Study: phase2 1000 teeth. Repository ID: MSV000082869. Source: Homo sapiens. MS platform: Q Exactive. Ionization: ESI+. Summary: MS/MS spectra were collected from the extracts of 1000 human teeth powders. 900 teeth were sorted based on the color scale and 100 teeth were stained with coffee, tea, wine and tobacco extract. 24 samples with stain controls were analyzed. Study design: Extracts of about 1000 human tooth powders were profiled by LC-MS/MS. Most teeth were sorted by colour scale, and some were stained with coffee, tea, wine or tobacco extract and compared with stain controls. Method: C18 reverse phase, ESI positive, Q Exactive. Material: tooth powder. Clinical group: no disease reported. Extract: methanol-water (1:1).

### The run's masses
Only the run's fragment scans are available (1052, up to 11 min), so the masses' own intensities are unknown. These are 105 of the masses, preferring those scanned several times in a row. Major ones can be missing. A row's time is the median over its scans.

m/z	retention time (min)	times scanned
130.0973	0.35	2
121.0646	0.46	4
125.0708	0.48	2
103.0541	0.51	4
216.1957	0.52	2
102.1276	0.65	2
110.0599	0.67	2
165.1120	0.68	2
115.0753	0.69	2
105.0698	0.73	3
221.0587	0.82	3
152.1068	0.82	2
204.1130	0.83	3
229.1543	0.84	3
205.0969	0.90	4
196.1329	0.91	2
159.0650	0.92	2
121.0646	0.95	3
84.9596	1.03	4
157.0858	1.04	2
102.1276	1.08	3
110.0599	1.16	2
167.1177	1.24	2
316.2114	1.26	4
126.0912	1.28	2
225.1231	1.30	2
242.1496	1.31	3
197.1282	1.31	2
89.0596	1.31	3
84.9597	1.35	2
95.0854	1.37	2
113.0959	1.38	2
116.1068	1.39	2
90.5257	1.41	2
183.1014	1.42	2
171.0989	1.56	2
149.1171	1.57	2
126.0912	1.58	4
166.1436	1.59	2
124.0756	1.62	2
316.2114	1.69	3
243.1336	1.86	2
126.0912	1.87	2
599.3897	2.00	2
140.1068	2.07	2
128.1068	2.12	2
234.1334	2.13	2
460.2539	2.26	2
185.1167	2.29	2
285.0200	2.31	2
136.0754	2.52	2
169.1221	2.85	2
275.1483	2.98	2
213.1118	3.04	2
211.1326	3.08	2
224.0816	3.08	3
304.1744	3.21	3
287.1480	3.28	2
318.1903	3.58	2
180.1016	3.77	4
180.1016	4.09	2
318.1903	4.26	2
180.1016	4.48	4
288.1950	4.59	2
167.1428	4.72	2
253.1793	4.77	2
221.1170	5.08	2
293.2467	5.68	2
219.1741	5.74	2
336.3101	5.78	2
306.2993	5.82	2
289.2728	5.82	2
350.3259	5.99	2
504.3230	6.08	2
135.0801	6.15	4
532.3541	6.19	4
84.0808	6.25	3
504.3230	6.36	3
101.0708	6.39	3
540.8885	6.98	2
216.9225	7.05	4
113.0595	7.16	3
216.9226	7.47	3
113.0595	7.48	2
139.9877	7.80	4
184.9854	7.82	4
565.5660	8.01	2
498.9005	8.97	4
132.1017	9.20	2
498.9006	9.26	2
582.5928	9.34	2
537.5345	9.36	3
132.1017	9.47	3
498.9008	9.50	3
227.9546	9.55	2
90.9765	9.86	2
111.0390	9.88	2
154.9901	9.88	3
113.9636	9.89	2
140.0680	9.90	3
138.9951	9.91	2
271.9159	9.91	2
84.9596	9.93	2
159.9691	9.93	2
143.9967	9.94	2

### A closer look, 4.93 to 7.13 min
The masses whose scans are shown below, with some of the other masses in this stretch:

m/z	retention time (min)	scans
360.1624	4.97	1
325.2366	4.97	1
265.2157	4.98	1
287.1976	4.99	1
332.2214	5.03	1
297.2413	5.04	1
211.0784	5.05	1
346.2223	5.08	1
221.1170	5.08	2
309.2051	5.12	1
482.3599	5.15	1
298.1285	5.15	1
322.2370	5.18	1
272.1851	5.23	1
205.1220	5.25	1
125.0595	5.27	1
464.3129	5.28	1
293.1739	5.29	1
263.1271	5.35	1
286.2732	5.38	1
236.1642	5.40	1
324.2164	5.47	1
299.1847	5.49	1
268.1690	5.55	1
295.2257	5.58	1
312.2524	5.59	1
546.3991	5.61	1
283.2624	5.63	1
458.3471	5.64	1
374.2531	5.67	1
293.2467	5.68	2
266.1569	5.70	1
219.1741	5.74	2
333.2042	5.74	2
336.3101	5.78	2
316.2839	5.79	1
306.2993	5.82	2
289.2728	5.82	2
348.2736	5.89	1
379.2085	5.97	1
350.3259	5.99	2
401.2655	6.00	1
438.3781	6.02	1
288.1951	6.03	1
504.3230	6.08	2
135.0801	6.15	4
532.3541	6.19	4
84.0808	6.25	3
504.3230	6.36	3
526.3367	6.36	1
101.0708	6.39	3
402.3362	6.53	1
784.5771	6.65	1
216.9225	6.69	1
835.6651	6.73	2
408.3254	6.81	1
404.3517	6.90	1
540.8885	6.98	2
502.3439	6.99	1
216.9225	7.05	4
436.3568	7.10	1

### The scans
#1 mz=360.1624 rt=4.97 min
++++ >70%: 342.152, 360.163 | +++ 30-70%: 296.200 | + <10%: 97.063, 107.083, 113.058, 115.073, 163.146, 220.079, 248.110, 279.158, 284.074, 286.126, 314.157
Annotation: Ion C20H26NO3S+, likely [M+H]+ of C20H25NO3S; structure open. Confidence 0.85.
Peaks: 220.079: C12H14NOS+ | 248.110: C14H18NOS+ | 286.126: C17H20NOS+ | 296.200: C20H26NO+ | 314.157: C19H24NOS+ | 342.152: C20H24NO2S+ | 360.163: precursor

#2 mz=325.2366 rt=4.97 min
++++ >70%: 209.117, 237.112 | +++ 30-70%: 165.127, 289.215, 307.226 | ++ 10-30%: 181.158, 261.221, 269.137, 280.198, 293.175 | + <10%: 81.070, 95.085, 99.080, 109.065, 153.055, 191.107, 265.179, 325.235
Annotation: Ion C19H33O4+, likely [M+H]+ of C19H32O4; structure open. Confidence 0.79.
Peaks: 81.070: C6H9+ | 95.085: C7H11+ | 99.080: C6H11O+ | 109.065: C7H9O+ | 153.055: C8H9O3+ | 165.127: C11H17O+ | 181.158: C12H21O+ | 209.117: C12H17O3+ | 261.221: C18H29O+ | 265.179: C16H25O3+ | 289.215: C19H29O2+ | 307.226: C19H31O3+ | 325.235: precursor

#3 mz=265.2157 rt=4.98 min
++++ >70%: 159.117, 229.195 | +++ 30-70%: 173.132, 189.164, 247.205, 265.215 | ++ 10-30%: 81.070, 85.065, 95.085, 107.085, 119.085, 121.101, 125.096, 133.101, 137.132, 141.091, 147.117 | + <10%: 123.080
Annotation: Composition C17H29O2+; not identified further. Confidence 0.99.
Peaks: 81.070: C6H9+ | 85.065: C5H9O+ | 95.085: C7H11+ | 107.085: C8H11+ | 119.085: C9H11+ | 121.101: C9H13+ | 123.080: C8H11O+ | 125.096: C8H13O+ | 133.101: C10H13+ | 137.132: C10H17+ | 141.091: C8H13O2+ | 147.117: C11H15+ | 189.164: C14H21+ | 229.195: C17H25+ | 247.205: C17H27O+ | 265.215: precursor

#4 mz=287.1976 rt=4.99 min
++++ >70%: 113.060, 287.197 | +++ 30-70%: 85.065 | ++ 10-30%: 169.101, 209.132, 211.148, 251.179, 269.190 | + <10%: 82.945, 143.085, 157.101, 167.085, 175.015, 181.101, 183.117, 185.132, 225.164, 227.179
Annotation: Fragments with one fitting formula: 113.060 C6H9O2+, 85.065 C5H9O+. Tentative formulas, best first: C17H28NaO2+ 0.16.

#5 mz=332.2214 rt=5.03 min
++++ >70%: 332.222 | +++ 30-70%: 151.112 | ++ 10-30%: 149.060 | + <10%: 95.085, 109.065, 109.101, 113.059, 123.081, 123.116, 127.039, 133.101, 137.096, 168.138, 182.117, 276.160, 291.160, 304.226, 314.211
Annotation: Composition C20H30NO3+; not identified further. Confidence 0.98.
Peaks: 95.085: C7H11+ | 109.065: C7H9O+ | 109.101: C8H13+ | 113.059: C6H9O2+ | 123.081: C8H11O+ | 123.116: C9H15+ | 127.039: C6H7O3+ | 133.101: C10H13+ | 137.096: C9H13O+ | 149.060: C9H9O2+ | 151.112: C10H15O+ | 168.138: C10H18NO+ | 182.117: C10H16NO2+ | 276.160: C16H22NO3+ | 314.211: C20H28NO2+ | 332.222: precursor

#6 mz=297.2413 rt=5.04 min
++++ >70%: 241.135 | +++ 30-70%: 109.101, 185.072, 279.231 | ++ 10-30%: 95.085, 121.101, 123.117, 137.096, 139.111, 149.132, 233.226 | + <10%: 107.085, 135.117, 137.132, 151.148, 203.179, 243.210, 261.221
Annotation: Composition C18H33O3+; not identified further. Confidence 1.00.
Peaks: 95.085: C7H11+ | 107.085: C8H11+ | 109.101: C8H13+ | 121.101: C9H13+ | 123.117: C9H15+ | 135.117: C10H15+ | 137.096: C9H13O+ | 137.132: C10H17+ | 139.111: C9H15O+ | 149.132: C11H17+ | 151.148: C11H19+ | 203.179: C15H23+ | 233.226: C17H29+ | 243.210: C18H27+ | 261.221: C18H29O+ | 279.231: C18H31O2+

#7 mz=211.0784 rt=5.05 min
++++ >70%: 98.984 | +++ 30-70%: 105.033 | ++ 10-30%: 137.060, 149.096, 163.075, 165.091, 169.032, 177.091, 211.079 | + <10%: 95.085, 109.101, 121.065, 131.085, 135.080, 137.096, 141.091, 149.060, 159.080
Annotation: Ion C11H15O2S+, likely [M+H]+ of C11H14O2S; structure open. Confidence 0.88.
Structure candidates for C11H14O2S [M+H]+, most likely first: Lopac-T-9567, C=CC(C)=CC1(C)SC(=O)C(C)=C1O 0.14 | other 0.86
Peaks: 95.085: C7H11+ | 105.033: C7H5O+ | 109.101: C8H13+ | 121.065: C8H9O+ | 131.085: C10H11+ | 135.080: C9H11O+ | 137.060: C8H9O2+ | 137.096: C9H13O+ | 141.091: C8H13O2+ | 149.060: C9H9O2+ | 149.096: C10H13O+ | 159.080: C11H11O+ | 163.075: C10H11O2+ | 165.091: C10H13O2+ | 169.032: C8H9O2S+ | 177.091: C11H13O2+ | 211.079: precursor

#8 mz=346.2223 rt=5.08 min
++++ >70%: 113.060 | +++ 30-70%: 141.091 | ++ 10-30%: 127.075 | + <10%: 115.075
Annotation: Ion C17H32NO6+, likely [M+NH4]+ of C17H28O6; structure open. Confidence 0.90.
Peaks: 113.060: C6H9O2+ | 127.075: C7H11O2+ | 141.091: C8H13O2+

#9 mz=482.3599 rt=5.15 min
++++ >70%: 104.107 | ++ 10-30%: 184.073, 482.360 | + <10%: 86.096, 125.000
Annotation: Likely the lipid LPC O-16:0 (C24H52NO6P, [M+H]+). Confidence 0.84.
Peaks: 86.096: C5H12N+ | 104.107: C5H14NO+ | 125.000: C2H6O4P+ | 184.073: C5H15NO4P+ | 482.360: precursor

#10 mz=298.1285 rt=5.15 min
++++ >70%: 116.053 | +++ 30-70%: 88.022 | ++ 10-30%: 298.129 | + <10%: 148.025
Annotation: Best ion formula, uncertain: C15H24NOS2+. Confidence 0.51.
Peaks: 88.022: C3H6NS+ | 116.053: C5H10NS+ | 148.025: C5H10NS2+ | 298.129: precursor

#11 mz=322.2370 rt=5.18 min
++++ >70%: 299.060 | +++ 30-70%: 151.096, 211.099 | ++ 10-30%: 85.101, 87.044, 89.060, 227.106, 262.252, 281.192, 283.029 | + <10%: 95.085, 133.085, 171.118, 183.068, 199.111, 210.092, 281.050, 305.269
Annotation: Reads as siloxane background ion. Confidence 0.95.

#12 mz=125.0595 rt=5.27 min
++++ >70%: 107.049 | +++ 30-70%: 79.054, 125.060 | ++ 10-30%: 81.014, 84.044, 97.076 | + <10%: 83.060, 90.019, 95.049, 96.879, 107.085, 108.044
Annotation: Ion C7H9O2+, likely [M+H]+ of C7H8O2; structure open. Confidence 0.97.
Structure candidates for C7H8O2 [M+H]+, most likely first: 3-methylcatechol, Cc1cccc(O)c1O 0.26 | other 0.74
Peaks: 79.054: C6H7+ | 107.049: C7H7O+ | 125.060: precursor

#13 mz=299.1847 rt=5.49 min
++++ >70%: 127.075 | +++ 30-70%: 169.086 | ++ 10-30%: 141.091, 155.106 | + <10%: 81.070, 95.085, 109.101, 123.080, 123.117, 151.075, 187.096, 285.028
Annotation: Best ion formula, uncertain: C16H27O5+. Another ion of the same compound would help confirm this. Confidence 0.76.
Peaks: 81.070: C6H9+ | 95.085: C7H11+ | 109.101: C8H13+ | 123.080: C8H11O+ | 127.075: C7H11O2+ | 141.091: C8H13O2+ | 151.075: C9H11O2+ | 155.106: C9H15O2+ | 169.086: C9H13O3+

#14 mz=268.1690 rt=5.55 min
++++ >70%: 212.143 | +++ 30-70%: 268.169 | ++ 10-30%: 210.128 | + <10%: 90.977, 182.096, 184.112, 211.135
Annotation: Composition C18H22NO+; not identified further. Confidence 1.00.
Peaks: 184.112: C13H14N+ | 210.128: C15H16N+ | 212.143: C15H18N+ | 268.169: precursor

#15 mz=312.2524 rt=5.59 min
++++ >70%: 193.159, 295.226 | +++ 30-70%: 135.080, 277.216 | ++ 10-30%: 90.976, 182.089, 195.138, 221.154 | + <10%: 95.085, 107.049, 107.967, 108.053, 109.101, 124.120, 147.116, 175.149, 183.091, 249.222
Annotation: Composition C18H34NO3+; not identified further. Confidence 1.00.
Peaks: 95.085: C7H11+ | 107.049: C7H7O+ | 109.101: C8H13+ | 135.080: C9H11O+ | 147.116: C11H15+ | 193.159: C13H21O+ | 195.138: C12H19O2+ | 249.222: C17H29O+ | 277.216: C18H29O2+ | 295.226: C18H31O3+

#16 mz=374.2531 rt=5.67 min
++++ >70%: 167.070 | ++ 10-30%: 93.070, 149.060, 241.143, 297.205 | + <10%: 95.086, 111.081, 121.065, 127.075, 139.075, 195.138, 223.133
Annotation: Ion C19H36NO6+, likely [M+NH4]+ of C19H32O6; structure open. Confidence 0.94.
Peaks: 93.070: C7H9+ | 139.075: C8H11O2+ | 149.060: C9H9O2+ | 167.070: C9H11O3+ | 241.143: C13H21O4+ | 297.205: C17H29O4+

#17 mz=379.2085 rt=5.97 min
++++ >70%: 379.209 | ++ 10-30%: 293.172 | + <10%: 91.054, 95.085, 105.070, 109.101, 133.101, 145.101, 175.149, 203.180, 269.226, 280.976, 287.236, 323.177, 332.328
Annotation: Best ion formula, uncertain: C19H32NaO6+. Another ion of the same compound would help confirm this. Confidence 0.81.
Peaks: 91.054: C7H7+ | 95.085: C7H11+ | 105.070: C8H9+ | 109.101: C8H13+ | 133.101: C10H13+ | 145.101: C11H13+ | 203.180: C15H23+ | 293.172: C15H26NaO4+ | 379.209: precursor

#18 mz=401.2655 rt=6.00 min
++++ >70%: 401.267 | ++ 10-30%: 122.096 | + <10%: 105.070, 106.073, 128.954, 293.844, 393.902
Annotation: Fragments with one fitting formula: 122.096 C8H12N+, 105.070 C8H9+.

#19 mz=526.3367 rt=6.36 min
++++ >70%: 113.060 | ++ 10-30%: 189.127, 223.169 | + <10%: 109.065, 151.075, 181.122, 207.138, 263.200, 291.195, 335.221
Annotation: Composition C28H48NO8+; not identified further. Confidence 0.96.
Peaks: 113.060: C6H9O2+ | 151.075: C9H11O2+ | 181.122: C11H17O2+ | 189.127: C13H17O+ | 207.138: C13H19O2+ | 223.169: C14H23O2+ | 263.200: C17H27O2+ | 335.221: C20H31O4+

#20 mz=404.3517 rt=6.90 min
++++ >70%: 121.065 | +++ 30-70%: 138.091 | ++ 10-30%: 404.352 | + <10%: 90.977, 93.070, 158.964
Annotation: Ion C26H46NO2+, likely [M+H]+ of C26H45NO2; structure open. Confidence 1.00. Class: Phenols.
Peaks: 121.065: C8H9O+ | 138.091: C8H12NO+ | 404.352: precursor

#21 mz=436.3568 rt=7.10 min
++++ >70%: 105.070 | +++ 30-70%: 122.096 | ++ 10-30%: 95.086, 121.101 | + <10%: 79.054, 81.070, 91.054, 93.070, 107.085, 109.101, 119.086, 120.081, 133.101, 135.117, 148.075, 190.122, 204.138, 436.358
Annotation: Ion C30H46NO+, likely [M+H]+ of C30H45NO; structure open. Confidence 0.97. Class: Fatty Acyls.
Peaks: 79.054: C6H7+ | 81.070: C6H9+ | 93.070: C7H9+ | 95.086: C7H11+ | 105.070: C8H9+ | 107.085: C8H11+ | 109.101: C8H13+ | 119.086: C9H11+ | 120.081: C8H10N+ | 121.101: C9H13+ | 122.096: C8H12N+ | 133.101: C10H13+ | 135.117: C10H15+ | 148.075: C9H10NO+ | 436.358: precursor

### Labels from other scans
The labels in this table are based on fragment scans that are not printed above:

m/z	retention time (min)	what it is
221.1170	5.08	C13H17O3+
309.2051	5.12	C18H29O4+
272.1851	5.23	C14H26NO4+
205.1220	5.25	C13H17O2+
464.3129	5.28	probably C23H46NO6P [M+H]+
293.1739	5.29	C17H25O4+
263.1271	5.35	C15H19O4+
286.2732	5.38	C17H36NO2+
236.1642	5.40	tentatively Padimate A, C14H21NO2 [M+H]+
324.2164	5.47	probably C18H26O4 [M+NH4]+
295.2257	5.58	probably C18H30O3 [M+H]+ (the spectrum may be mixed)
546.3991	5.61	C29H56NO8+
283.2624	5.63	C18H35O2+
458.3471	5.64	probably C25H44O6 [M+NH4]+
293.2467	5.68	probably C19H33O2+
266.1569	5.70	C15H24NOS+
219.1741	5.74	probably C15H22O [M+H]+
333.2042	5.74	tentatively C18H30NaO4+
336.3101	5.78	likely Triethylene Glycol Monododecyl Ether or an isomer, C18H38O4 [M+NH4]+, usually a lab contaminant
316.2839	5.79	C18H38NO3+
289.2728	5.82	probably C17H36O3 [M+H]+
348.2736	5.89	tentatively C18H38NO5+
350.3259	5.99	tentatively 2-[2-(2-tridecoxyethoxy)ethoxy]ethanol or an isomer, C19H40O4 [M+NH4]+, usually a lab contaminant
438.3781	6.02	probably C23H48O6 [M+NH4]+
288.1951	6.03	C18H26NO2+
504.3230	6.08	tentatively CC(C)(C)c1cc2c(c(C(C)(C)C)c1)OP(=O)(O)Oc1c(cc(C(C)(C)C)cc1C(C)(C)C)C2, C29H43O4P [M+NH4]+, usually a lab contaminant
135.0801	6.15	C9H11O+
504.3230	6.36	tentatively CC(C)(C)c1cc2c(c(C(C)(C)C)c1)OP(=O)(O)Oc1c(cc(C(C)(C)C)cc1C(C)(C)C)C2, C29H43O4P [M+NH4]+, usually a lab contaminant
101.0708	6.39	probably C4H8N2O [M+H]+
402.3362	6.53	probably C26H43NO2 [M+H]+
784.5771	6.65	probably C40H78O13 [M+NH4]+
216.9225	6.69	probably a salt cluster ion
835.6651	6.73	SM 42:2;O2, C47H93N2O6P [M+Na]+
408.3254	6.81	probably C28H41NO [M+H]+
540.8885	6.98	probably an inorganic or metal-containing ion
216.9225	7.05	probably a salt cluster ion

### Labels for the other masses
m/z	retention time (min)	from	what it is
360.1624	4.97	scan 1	probably C20H25NO3S [M+H]+
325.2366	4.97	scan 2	probably C19H32O4 [M+H]+
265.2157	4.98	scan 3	C17H29O2+
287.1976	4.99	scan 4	unknown
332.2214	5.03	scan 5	C20H30NO3+
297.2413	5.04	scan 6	C18H33O3+
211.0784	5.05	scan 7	probably C11H14O2S [M+H]+
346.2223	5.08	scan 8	probably C17H28O6 [M+NH4]+
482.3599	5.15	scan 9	likely LPC O-16:0, C24H52NO6P [M+H]+
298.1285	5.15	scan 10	tentatively C15H24NOS2+
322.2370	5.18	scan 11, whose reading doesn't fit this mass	unknown
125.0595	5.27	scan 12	probably C7H8O2 [M+H]+
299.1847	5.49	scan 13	tentatively C16H27O5+
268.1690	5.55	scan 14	C18H22NO+
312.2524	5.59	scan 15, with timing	probably [M+NH4]+ of the molecule that gives 295.2257 (C18H30O3)
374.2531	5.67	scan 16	probably C19H32O6 [M+NH4]+
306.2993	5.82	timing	probably [M+NH4]+ of the molecule that gives 289.2728 (C17H36O3)
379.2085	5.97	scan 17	tentatively C19H32NaO6+
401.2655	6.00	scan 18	unknown
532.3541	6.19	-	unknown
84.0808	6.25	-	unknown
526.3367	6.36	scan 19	C28H48NO8+
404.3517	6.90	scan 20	probably C26H45NO2 [M+H]+
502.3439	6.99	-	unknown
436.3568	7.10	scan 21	probably C30H45NO [M+H]+

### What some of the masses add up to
- At 5.58 min, 2 masses probably come from one molecule, C18H30O3: 295.2257 [M+H]+ and 312.2524 [M+NH4]+.
- At 5.82 min, 2 masses probably come from one molecule, C17H36O3: 289.2728 [M+H]+ and 306.2993 [M+NH4]+.